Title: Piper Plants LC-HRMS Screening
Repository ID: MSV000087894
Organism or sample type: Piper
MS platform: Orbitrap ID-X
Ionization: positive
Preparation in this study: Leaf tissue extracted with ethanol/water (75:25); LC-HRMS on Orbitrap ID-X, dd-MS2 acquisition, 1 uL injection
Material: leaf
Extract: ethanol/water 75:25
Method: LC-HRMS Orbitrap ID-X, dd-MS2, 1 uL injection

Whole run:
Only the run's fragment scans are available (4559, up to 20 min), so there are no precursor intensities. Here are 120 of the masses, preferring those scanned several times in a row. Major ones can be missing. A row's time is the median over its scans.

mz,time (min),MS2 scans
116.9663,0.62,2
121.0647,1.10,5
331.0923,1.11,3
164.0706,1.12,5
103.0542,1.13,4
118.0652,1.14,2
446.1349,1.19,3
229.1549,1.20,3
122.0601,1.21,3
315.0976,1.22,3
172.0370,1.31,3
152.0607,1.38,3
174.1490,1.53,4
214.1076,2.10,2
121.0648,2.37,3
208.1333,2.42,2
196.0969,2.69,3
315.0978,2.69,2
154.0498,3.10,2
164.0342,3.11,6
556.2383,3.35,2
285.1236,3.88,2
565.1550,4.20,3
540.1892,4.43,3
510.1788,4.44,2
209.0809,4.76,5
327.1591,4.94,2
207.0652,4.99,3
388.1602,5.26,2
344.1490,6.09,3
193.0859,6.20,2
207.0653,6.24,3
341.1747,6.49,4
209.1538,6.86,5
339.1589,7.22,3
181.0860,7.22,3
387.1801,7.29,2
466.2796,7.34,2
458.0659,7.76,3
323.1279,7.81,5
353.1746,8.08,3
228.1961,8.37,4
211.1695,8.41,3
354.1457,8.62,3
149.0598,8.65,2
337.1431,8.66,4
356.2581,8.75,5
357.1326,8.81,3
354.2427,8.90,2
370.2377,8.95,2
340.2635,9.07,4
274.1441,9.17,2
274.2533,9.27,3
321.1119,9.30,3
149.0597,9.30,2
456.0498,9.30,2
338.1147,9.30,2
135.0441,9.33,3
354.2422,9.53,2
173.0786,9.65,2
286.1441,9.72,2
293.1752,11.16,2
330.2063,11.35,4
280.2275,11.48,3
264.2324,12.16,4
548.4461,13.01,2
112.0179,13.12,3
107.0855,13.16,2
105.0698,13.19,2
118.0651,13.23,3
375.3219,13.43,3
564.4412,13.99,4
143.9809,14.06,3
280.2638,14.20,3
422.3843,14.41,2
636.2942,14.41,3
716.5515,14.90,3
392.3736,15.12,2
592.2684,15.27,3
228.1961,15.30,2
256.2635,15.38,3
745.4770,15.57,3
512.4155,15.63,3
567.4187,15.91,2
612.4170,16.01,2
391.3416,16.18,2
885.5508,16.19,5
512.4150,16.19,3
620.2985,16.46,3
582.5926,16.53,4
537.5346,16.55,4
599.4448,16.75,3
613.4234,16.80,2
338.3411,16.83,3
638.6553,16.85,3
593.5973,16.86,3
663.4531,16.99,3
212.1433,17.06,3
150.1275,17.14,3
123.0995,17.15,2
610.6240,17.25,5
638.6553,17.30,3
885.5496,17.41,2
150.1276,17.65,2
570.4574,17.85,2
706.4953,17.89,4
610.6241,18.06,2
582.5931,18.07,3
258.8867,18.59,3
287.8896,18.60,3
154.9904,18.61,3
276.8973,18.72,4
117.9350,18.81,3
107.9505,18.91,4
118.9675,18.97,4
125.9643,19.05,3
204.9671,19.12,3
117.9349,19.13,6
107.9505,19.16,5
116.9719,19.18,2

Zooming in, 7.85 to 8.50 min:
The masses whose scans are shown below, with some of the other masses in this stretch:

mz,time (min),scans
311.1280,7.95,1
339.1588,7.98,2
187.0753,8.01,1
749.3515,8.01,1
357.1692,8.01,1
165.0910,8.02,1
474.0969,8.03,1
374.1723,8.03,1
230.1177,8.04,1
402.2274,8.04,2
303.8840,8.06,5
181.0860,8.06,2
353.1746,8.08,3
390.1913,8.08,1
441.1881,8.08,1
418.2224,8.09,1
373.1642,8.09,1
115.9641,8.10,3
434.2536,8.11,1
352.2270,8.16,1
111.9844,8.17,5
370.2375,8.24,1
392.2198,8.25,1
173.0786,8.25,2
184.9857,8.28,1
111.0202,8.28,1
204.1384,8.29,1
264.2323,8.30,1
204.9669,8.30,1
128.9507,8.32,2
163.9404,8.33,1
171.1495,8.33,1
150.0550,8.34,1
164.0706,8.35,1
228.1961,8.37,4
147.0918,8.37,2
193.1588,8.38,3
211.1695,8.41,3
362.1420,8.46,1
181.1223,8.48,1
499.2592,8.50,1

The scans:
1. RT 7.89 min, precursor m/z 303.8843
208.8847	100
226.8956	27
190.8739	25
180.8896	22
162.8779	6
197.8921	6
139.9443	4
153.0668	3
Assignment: Likely inorganic or metal-containing ion. Confidence 0.80.

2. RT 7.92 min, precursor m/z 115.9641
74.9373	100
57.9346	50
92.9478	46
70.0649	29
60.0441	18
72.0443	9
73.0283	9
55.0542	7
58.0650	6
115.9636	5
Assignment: Likely nickel adduct ion: NiC2H4NO+. Confidence 0.86.

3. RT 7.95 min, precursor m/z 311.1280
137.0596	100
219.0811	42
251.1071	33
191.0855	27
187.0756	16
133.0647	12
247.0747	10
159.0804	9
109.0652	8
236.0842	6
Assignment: Composition C19H19O4+; not identified further. Confidence 0.99.
Chance of each structure for C19H20O5 [M+H-H2O]+: COc1cc(C2COc3c(OC)cc(C=CCO)cc32)ccc1O (0.08); COc1cc(C2Oc3ccc(C=CCO)cc3C2OC)ccc1O (0.03); none of these (0.89)
Peak assignments: 109.0652 C7H9O+; 133.0647 C9H9O+ (C10H10O3 lost); 137.0596 C8H9O2+ (C11H10O2 lost); 159.0804 C11H11O+ (C8H8O3 lost); 187.0756 C12H11O2+ (C7H8O2 lost); 191.0855 C15H11+ (C4H8O4 lost); 247.0747 C17H11O2+; 251.1071 C17H15O2+ (C2H4O2 lost)

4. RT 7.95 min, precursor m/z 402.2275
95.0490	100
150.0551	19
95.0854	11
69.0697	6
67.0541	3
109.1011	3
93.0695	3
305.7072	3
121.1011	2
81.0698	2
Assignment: Tentative composition C23H32NO5+. Confidence 0.69.
Peak assignments: 69.0697 C5H9+; 95.0490 C6H7O+; 95.0854 C7H11+; 150.0551 C8H8NO2+

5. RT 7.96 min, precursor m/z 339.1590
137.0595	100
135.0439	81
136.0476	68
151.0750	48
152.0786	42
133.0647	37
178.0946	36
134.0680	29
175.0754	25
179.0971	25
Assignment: Tentative composition C21H23O4+. Confidence 0.56.
Peak assignments: 133.0647 C9H9O+; 135.0439 C8H7O2+; 137.0595 C8H9O2+; 151.0750 C9H11O2+ (C12H12O2 lost); 175.0754 C11H11O2+ (C10H12O2 lost)

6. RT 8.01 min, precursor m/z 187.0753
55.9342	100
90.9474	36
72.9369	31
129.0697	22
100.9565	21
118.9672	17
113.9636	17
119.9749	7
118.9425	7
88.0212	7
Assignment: Likely inorganic or metal-containing ion. Confidence 0.80.

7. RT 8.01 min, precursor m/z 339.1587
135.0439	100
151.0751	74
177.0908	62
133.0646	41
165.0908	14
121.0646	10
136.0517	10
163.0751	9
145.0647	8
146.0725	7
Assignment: Composition C21H23O4+; not identified further. Confidence 0.99.
Peak assignments: 121.0646 C8H9O+; 133.0646 C9H9O+; 135.0439 C8H7O2+; 145.0647 C10H9O+ (C11H14O3 lost); 151.0751 C9H11O2+ (C12H12O2 lost); 163.0751 C10H11O2+ (C11H12O2 lost); 165.0908 C10H13O2+ (C11H10O2 lost); 177.0908 C11H13O2+ (C10H10O2 lost)

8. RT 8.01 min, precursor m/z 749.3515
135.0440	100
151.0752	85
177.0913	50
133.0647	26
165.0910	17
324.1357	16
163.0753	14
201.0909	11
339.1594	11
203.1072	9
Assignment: Tentative composition C42H53O12+. Confidence 0.59.
Peak assignments: 133.0647 C9H9O+; 135.0440 C8H7O2+; 151.0752 C9H11O2+; 163.0753 C10H11O2+; 165.0910 C10H13O2+; 177.0913 C11H13O2+; 201.0909 C13H13O2+; 203.1072 C13H15O2+; 324.1357 C20H20O4+•; 339.1594 C21H23O4+

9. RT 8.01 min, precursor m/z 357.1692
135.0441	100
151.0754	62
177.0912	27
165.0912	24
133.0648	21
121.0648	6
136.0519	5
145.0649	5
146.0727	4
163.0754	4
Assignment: Composition C21H25O5+; not identified further. Confidence 0.92.
Peak assignments: 121.0648 C8H9O+; 133.0648 C9H9O+; 135.0441 C8H7O2+; 145.0649 C10H9O+; 151.0754 C9H11O2+; 163.0754 C10H11O2+ (C11H14O3 lost); 165.0912 C10H13O2+ (C11H12O3 lost); 177.0912 C11H13O2+ (C10H12O3 lost)

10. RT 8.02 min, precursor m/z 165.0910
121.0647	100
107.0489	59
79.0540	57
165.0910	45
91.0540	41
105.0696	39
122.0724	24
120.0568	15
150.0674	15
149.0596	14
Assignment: Composition C10H13O2+; not identified further. Confidence 1.00.
Peak assignments: 79.0540 C6H7+ (C4H6O2 lost); 91.0540 C7H7+ (C3H6O2 lost); 105.0696 C8H9+ (C2H4O2 lost); 107.0489 C7H7O+ (C3H6O lost); 120.0568 C8H8O+•; 121.0647 C8H9O+ (C2H4O lost); 122.0724 C8H10O+•; 149.0596 C9H9O2+ (CH4 lost); 150.0674 C9H10O2+•; 165.0910 precursor

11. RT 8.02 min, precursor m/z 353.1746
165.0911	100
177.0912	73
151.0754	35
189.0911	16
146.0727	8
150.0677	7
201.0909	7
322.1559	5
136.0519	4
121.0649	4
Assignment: Tentative composition C22H25O4+. Confidence 0.82.
Peak assignments: 151.0754 C9H11O2+; 165.0911 C10H13O2+ (C12H12O2 lost); 177.0912 C11H13O2+ (C11H12O2 lost); 189.0911 C12H13O2+ (C10H12O2 lost); 201.0909 C13H13O2+ (C9H12O2 lost)

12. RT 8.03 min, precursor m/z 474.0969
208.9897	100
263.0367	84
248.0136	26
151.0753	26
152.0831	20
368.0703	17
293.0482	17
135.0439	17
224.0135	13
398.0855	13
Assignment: Likely metal adduct ion. Confidence 0.56.

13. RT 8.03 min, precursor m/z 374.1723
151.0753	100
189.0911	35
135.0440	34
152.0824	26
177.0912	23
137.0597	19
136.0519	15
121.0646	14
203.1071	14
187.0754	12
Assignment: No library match. Ranked ion formulas (unconfirmed): C17H29NO6P+ 0.08. Small ions: 151.0753 C9H11O2+, 137.0597 C8H9O2+, 121.0646 C8H9O+.

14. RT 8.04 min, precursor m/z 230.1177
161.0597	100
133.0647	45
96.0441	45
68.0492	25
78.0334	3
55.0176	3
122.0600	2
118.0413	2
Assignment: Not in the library, but it fragments like Piperlotine A (COc1ccc(C=CC(=O)N2CCCC2)cc1) offset by -2.0157 = -H2. Formula C14H15NO2, [M+H]+. Most simply two fewer hydrogens (one more ring or double bond), position undetermined. Treat the relationship as a lead only.
Peak assignments: 55.0176 C3H3O+ (C11H13NO lost); 68.0492 C4H6N+ (C10H10O2 lost); 96.0441 C5H6NO+ (C9H10O lost); 122.0600 C7H8NO+ (C7H8O lost); 133.0647 C9H9O+ (C5H7NO lost); 161.0597 C10H9O2+ (C4H7N lost)

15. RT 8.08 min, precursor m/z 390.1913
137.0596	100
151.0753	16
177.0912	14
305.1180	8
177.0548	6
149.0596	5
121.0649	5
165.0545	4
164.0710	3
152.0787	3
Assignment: C21H24O6, seen as [M+NH4]+. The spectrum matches arctigenin, c1c(CC2C(=O)OCC2Cc2ccc(OC)c(OC)c2)ccc(O)c1OC (MSI level 2). (Furanoid lignans).
Peak assignments: 121.0649 C8H9O+ methoxybenzyl; 137.0596 C8H9O2+; 149.0596 C9H9O2+; 151.0753 C9H11O2+ from *Cc1ccc(OC)c(OC)c1; 165.0545 C9H9O3+; 177.0548 C10H9O3+; 177.0912 C11H13O2+

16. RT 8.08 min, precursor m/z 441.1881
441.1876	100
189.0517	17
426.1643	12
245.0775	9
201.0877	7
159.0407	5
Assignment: Likely formula C23H30O7 ([M+Na]+, ion C23H30NaO7+). Confidence 0.98.
Peak assignments: 159.0407 C8H8NaO2+; 189.0517 C9H10NaO3+; 201.0877 C11H14NaO2+; 245.0775 C12H14NaO4+ (C11H16O3 lost); 426.1643 C22H27NaO7+•; 441.1876 precursor

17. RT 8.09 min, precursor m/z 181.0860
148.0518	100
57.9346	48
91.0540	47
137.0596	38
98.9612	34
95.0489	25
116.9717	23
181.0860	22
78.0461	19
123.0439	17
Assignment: Composition C10H13O3+; not identified further. Confidence 1.00.
Chance of each structure for C10H14O4 [M+H-H2O]+: 3,4,5-Trimethoxybenzyl alcohol, COc1cc(CO)cc(OC)c1OC (0.16); none of these (0.84)
Peak assignments: 78.0461 C6H6+•; 91.0540 C7H7+ (C3H6O3 lost); 95.0489 C6H7O+ (C4H6O2 lost); 123.0439 C7H7O2+ (C3H6O lost); 137.0596 C8H9O2+ (C2H4O lost); 148.0518 C9H8O2+•; 181.0860 precursor

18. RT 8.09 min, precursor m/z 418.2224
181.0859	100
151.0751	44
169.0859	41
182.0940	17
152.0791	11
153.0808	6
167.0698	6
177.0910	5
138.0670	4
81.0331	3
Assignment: Composition C23H32NO6+; not identified further. Confidence 0.95.
Peak assignments: 151.0751 C9H11O2+; 167.0698 C9H11O3+; 169.0859 C9H13O3+; 177.0910 C11H13O2+; 181.0859 C10H13O3+; 182.0940 C10H14O3+•

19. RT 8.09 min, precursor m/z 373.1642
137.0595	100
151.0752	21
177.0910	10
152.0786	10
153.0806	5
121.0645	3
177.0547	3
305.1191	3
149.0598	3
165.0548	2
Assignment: Comes out with scan 15, and the two masses fit one molecule, C21H24O6, as [M+NH4]+ there and [M+H]+ here. Level 2: arctigenin | C21H24O6 | [M+H]+ | COc1cc(CC2C(=O)OCC2Cc2ccc(OC)c(OC)c2)ccc1O. Belongs to Lignans, neolignans and related compounds > Furanoid lignans.
Peak assignments: 121.0645 C8H9O+ methoxybenzyl; 137.0595 C8H9O2+; 149.0598 C9H9O2+; 151.0752 C9H11O2+ from *Cc1ccc(OC)c(OC)c1; 165.0548 C9H9O3+; 177.0547 C10H9O3+ (C11H16O3 lost); 177.0910 C11H13O2+ (C10H12O4 lost)

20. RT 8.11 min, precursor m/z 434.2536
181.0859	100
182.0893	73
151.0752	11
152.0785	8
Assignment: Likely formula C24H32O6 ([M+NH4]+, ion C24H36NO6+). Confidence 0.88.
Chance of each structure for C24H32O6 [M+NH4]+: Magnosalin, COc1cc(OC)c(C2C(C)C(C)C2c2cc(OC)c(OC)cc2OC)cc1OC (0.19); gamma-Diasarone, CCC1c2c(OC)cc(OC)c(OC)c2C(c2cc(OC)c(OC)cc2OC)C1C (0.04); CCC(C(C)=Cc1cc(OC)c(OC)cc1OC)c1cc(OC)c(OC)cc1OC (0.04); none of these (0.73)
Peak assignments: 151.0752 C9H11O2+; 181.0859 C10H13O3+

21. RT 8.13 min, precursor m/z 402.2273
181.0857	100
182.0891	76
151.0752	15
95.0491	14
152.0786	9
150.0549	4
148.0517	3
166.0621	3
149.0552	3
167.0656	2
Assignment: Tentative composition C23H32NO5+. Confidence 0.74.
Peak assignments: 95.0491 C6H7O+; 151.0752 C9H11O2+; 181.0857 C10H13O3+

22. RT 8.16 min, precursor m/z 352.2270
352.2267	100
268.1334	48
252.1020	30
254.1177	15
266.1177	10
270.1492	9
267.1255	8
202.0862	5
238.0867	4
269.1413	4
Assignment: Composition C23H30NO2+; not identified further. Confidence 1.00.
Peak assignments: 202.0862 C12H12NO2+ (C11H18 lost); 238.0867 C15H12NO2+ (C8H18 lost); 252.1020 C16H14NO2+ (C7H16 lost); 254.1177 C16H16NO2+ (C7H14 lost); 266.1177 C17H16NO2+ (C6H14 lost); 267.1255 C17H17NO2+•; 268.1334 C17H18NO2+ (C6H12 lost); 270.1492 C17H20NO2+ (C6H10 lost); 352.2267 precursor

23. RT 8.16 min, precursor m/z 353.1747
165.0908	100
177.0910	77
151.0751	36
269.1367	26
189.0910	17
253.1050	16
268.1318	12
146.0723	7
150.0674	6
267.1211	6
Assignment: Tentative composition C22H25O4+. Confidence 0.82.
Peak assignments: 151.0751 C9H11O2+; 165.0908 C10H13O2+ (C12H12O2 lost); 177.0910 C11H13O2+ (C11H12O2 lost); 189.0910 C12H13O2+ (C10H12O2 lost)

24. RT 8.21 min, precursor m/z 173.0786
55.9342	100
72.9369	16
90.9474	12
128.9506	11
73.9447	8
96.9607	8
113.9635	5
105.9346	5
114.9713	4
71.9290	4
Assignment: Likely inorganic or metal-containing ion. Confidence 0.80.

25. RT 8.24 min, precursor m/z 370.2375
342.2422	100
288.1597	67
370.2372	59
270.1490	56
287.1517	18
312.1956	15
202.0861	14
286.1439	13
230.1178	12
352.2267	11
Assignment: Composition C23H32NO3+; not identified further. Confidence 1.00.
Peak assignments: 202.0861 C12H12NO2+ (C11H20O lost); 230.1178 C14H16NO2+ (C9H16O lost); 270.1490 C17H20NO2+ (C6H12O lost); 286.1439 C17H20NO3+ (C6H12 lost); 287.1517 C17H21NO3+•; 288.1597 C17H22NO3+ (C6H10 lost); 312.1956 C20H26NO2+ (C3H6O lost); 342.2422 C22H32NO2+ (CO lost); 352.2267 C23H30NO2+ (H2O lost); 370.2372 precursor

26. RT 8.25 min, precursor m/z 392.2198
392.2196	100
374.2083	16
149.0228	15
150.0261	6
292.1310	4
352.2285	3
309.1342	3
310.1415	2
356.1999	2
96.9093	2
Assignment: Tentative composition C23H31NNaO3+. Confidence 0.55.
Peak assignments: 149.0228 C8H5O3+; 292.1310 C17H19NNaO2+ (C6H12O lost); 310.1415 C17H21NNaO3+ (C6H10 lost); 374.2083 C23H29NNaO2+ (H2O lost); 392.2196 precursor

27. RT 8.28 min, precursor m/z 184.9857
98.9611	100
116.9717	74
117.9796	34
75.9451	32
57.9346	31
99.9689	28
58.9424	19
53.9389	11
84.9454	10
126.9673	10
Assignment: Likely inorganic or metal-containing ion. Confidence 0.80.

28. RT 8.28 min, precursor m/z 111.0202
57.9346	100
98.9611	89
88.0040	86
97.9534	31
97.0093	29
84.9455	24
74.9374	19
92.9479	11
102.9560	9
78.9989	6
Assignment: Likely inorganic or metal-containing ion. Confidence 0.80.

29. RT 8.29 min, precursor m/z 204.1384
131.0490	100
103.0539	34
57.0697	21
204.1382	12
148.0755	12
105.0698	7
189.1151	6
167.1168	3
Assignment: Likely formula C13H17NO ([M+H]+, ion C13H18NO+). Confidence 0.99. Class: Cinnamic acids and derivatives.
Chance of each structure for C13H17NO [M+H]+: CC(C)CNC(=O)C=Cc1ccccc1 (0.35); N-butyl-3-phenylprop-2-enamide, CCCCNC(=O)C=Cc1ccccc1 (0.08); none of these (0.57)
Peak assignments: 57.0697 C4H9+ (C9H9NO lost); 103.0539 C8H7+ (C5H11NO lost); 105.0698 C8H9+ (C5H9NO lost); 131.0490 C9H7O+ (C4H11N lost); 148.0755 C9H10NO+ (C4H8 lost); 204.1382 precursor

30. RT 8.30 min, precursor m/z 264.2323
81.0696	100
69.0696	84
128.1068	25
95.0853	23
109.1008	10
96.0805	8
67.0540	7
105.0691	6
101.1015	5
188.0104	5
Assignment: Likely formula C17H29NO ([M+H]+, ion C17H30NO+). Confidence 0.90. Class: Prenol lipids.
Chance of each structure for C17H29NO [M+H]+: N-[(2E,6E)-3,7,11-trimethyldodeca-2,6,10-trienyl]acetamide, CC(=O)NCC=C(C)CCC=C(C)CCC=C(C)C (0.06); CC(C)=CCCC(C)=CCCC(C)=CC=NCCO (0.05); none of these (0.89)
Peak assignments: 67.0540 C5H7+ (C12H23NO lost); 69.0696 C5H9+ (C12H21NO lost); 81.0696 C6H9+ (C11H21NO lost); 95.0853 C7H11+ (C10H19NO lost); 96.0805 C6H10N+ (C11H20O lost); 105.0691 C8H9+ (C9H21NO lost); 109.1008 C8H13+ (C9H17NO lost); 128.1068 C7H14NO+ (C10H16 lost)

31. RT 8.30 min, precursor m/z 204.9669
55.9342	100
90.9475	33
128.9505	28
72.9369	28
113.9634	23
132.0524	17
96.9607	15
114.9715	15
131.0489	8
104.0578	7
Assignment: Likely inorganic or metal-containing ion. Confidence 0.80.

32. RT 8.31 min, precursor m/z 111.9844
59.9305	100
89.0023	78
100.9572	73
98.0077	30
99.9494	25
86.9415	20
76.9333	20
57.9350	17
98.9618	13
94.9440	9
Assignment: Likely inorganic or metal-containing ion. Confidence 0.80.

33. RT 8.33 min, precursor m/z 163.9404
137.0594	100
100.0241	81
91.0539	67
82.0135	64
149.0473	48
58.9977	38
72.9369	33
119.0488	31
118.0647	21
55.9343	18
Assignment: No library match. Formula: undetermined.

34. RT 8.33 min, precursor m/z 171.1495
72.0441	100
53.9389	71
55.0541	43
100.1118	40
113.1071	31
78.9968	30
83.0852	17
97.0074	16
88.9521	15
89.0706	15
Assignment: Likely formula C9H18N2O ([M+H]+, ion C9H19N2O+). Confidence 0.85.
Peak assignments: 55.0541 C4H7+ (C5H12N2O lost); 72.0441 C3H6NO+ (C6H13N lost); 83.0852 C6H11+ (C3H8N2O lost); 89.0706 C3H9N2O+ (C6H10 lost); 100.1118 C6H14N+ (C3H5NO lost); 113.1071 C6H13N2+ (C3H6O lost)

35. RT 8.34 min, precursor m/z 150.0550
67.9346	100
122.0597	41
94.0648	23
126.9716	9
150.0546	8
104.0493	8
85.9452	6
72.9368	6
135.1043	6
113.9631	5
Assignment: Composition C8H8NO2+; not identified further. Some main peaks are unassigned, so the spectrum may be mixed.

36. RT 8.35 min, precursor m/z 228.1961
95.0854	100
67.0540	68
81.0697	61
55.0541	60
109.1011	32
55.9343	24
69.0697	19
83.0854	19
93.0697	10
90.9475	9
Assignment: Composition C13H26NO2+; not identified further. Confidence 1.00.
Peak assignments: 55.0541 C4H7+ (C9H19NO2 lost); 67.0540 C5H7+ (C8H19NO2 lost); 69.0697 C5H9+ (C8H17NO2 lost); 81.0697 C6H9+ (C7H17NO2 lost); 83.0854 C6H11+ (C7H15NO2 lost); 93.0697 C7H9+; 95.0854 C7H11+ (C6H15NO2 lost); 109.1011 C8H13+ (C5H13NO2 lost)

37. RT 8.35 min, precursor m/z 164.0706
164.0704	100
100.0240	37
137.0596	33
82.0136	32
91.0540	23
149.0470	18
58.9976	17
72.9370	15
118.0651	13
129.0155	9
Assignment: Tentative composition C9H10NO2+.

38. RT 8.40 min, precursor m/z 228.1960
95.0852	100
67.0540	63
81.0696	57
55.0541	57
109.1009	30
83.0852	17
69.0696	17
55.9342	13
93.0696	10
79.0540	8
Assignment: Composition C13H26NO2+; not identified further. Confidence 1.00.
Peak assignments: 55.0541 C4H7+ (C9H19NO2 lost); 67.0540 C5H7+ (C8H19NO2 lost); 69.0696 C5H9+ (C8H17NO2 lost); 79.0540 C6H7+; 81.0696 C6H9+ (C7H17NO2 lost); 83.0852 C6H11+ (C7H15NO2 lost); 93.0696 C7H9+; 95.0852 C7H11+ (C6H15NO2 lost); 109.1009 C8H13+ (C5H13NO2 lost)

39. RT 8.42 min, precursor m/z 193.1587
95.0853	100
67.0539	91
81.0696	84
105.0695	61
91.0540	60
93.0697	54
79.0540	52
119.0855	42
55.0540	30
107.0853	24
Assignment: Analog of Perillaldehyde (C=C(C)C1CC=C(C=O)CC1); mass difference +42.0470, +C3H6. So [M+H]+ of C13H20O. The link is tentative.
Peak assignments: 55.0540 C4H7+ (C9H14O lost); 67.0539 C5H7+ (C8H14O lost); 79.0540 C6H7+ (C7H14O lost); 81.0696 C6H9+ (C7H12O lost); 91.0540 C7H7+ (C6H14O lost); 93.0697 C7H9+ (C6H12O lost); 95.0853 C7H11+ (C6H10O lost); 105.0695 C8H9+ (C5H12O lost); 107.0853 C8H11+ (C5H10O lost); 119.0855 C9H11+ (C4H10O lost)

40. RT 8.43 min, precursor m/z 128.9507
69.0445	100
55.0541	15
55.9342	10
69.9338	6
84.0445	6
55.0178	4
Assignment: Tentative composition C2H3Cl2O2+. The call may need more than this one scan. Some main peaks are unassigned, so the spectrum may be mixed.

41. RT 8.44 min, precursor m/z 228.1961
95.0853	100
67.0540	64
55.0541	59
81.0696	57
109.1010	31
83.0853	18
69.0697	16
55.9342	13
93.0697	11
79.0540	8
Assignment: Composition C13H26NO2+; not identified further. Confidence 1.00.
Peak assignments: 55.0541 C4H7+ (C9H19NO2 lost); 67.0540 C5H7+ (C8H19NO2 lost); 69.0697 C5H9+ (C8H17NO2 lost); 79.0540 C6H7+; 81.0696 C6H9+ (C7H17NO2 lost); 83.0853 C6H11+ (C7H15NO2 lost); 93.0697 C7H9+; 95.0853 C7H11+ (C6H15NO2 lost); 109.1010 C8H13+ (C5H13NO2 lost)

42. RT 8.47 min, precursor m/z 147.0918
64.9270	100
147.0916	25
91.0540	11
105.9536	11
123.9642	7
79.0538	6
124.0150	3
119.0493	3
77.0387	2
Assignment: Tentative composition C9H11N2+. The call may need more than this one scan. Some main peaks are unassigned, so the spectrum may be mixed.

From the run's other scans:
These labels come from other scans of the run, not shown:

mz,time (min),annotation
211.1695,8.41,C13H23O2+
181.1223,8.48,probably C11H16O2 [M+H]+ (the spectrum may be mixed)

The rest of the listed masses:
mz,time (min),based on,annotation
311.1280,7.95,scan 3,C19H19O4+
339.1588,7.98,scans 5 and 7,tentatively C21H23O4+
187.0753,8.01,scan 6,probably an inorganic or metal-containing ion
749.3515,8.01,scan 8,tentatively C42H53O12+
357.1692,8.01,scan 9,C21H25O5+
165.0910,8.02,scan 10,C10H13O2+
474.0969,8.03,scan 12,probably a metal adduct ion
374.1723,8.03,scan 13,no label
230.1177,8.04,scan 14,probably C14H15NO2 [M+H]+
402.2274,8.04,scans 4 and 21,tentatively C23H32NO5+
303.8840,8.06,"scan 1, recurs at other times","probably an inorganic or metal-containing ion (perhaps background, or a peak's tail)"
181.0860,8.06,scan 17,C10H13O3+
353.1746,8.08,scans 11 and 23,tentatively C22H25O4+
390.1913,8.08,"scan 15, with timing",probably [M+NH4]+ of the molecule that gives 373.1642 (putatively arctigenin)
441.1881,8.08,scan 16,probably C23H30O7 [M+Na]+
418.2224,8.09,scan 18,C23H32NO6+
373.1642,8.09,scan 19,"putatively arctigenin, C21H24O6 [M+H]+"
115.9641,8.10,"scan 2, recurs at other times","probably a nickel adduct ion (perhaps background, or a peak's tail)"
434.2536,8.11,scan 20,probably C24H32O6 [M+NH4]+
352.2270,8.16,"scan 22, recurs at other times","C23H30NO2+ (perhaps background, or a peak's tail)"
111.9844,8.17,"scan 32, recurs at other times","probably an inorganic or metal-containing ion (perhaps background, or a peak's tail)"
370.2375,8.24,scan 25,C23H32NO3+
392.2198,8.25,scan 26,tentatively C23H31NNaO3+
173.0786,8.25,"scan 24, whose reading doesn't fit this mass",no label
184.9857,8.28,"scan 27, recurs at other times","probably an inorganic or metal-containing ion (perhaps background, or a peak's tail)"
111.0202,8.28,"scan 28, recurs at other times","probably an inorganic or metal-containing ion (perhaps background, or a peak's tail)"
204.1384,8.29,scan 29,probably C13H17NO [M+H]+
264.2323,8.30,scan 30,probably C17H29NO [M+H]+
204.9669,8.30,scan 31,probably an inorganic or metal-containing ion
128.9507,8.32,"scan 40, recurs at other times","tentatively C2H3Cl2O2+ (the spectrum may be mixed) (perhaps background, or a peak's tail)"
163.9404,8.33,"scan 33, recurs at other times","no label (perhaps background, or a peak's tail)"
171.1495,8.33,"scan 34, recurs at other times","probably C9H18N2O [M+H]+ (perhaps background, or a peak's tail)"
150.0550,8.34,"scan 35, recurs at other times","probably C8H8NO2+ (the spectrum may be mixed) (perhaps background, or a peak's tail)"
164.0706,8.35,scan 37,tentatively C9H10NO2+
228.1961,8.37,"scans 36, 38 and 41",C13H26NO2+
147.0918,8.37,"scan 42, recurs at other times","tentatively C9H11N2+ (the spectrum may be mixed) (perhaps background, or a peak's tail)"
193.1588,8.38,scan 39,probably C13H20O [M+H]+
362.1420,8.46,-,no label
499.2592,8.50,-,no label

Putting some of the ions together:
- At 8.09 min, 2 masses probably come from one molecule, putatively arctigenin (C21H24O6): 373.1642 [M+H]+ and 390.1913 [M+NH4]+.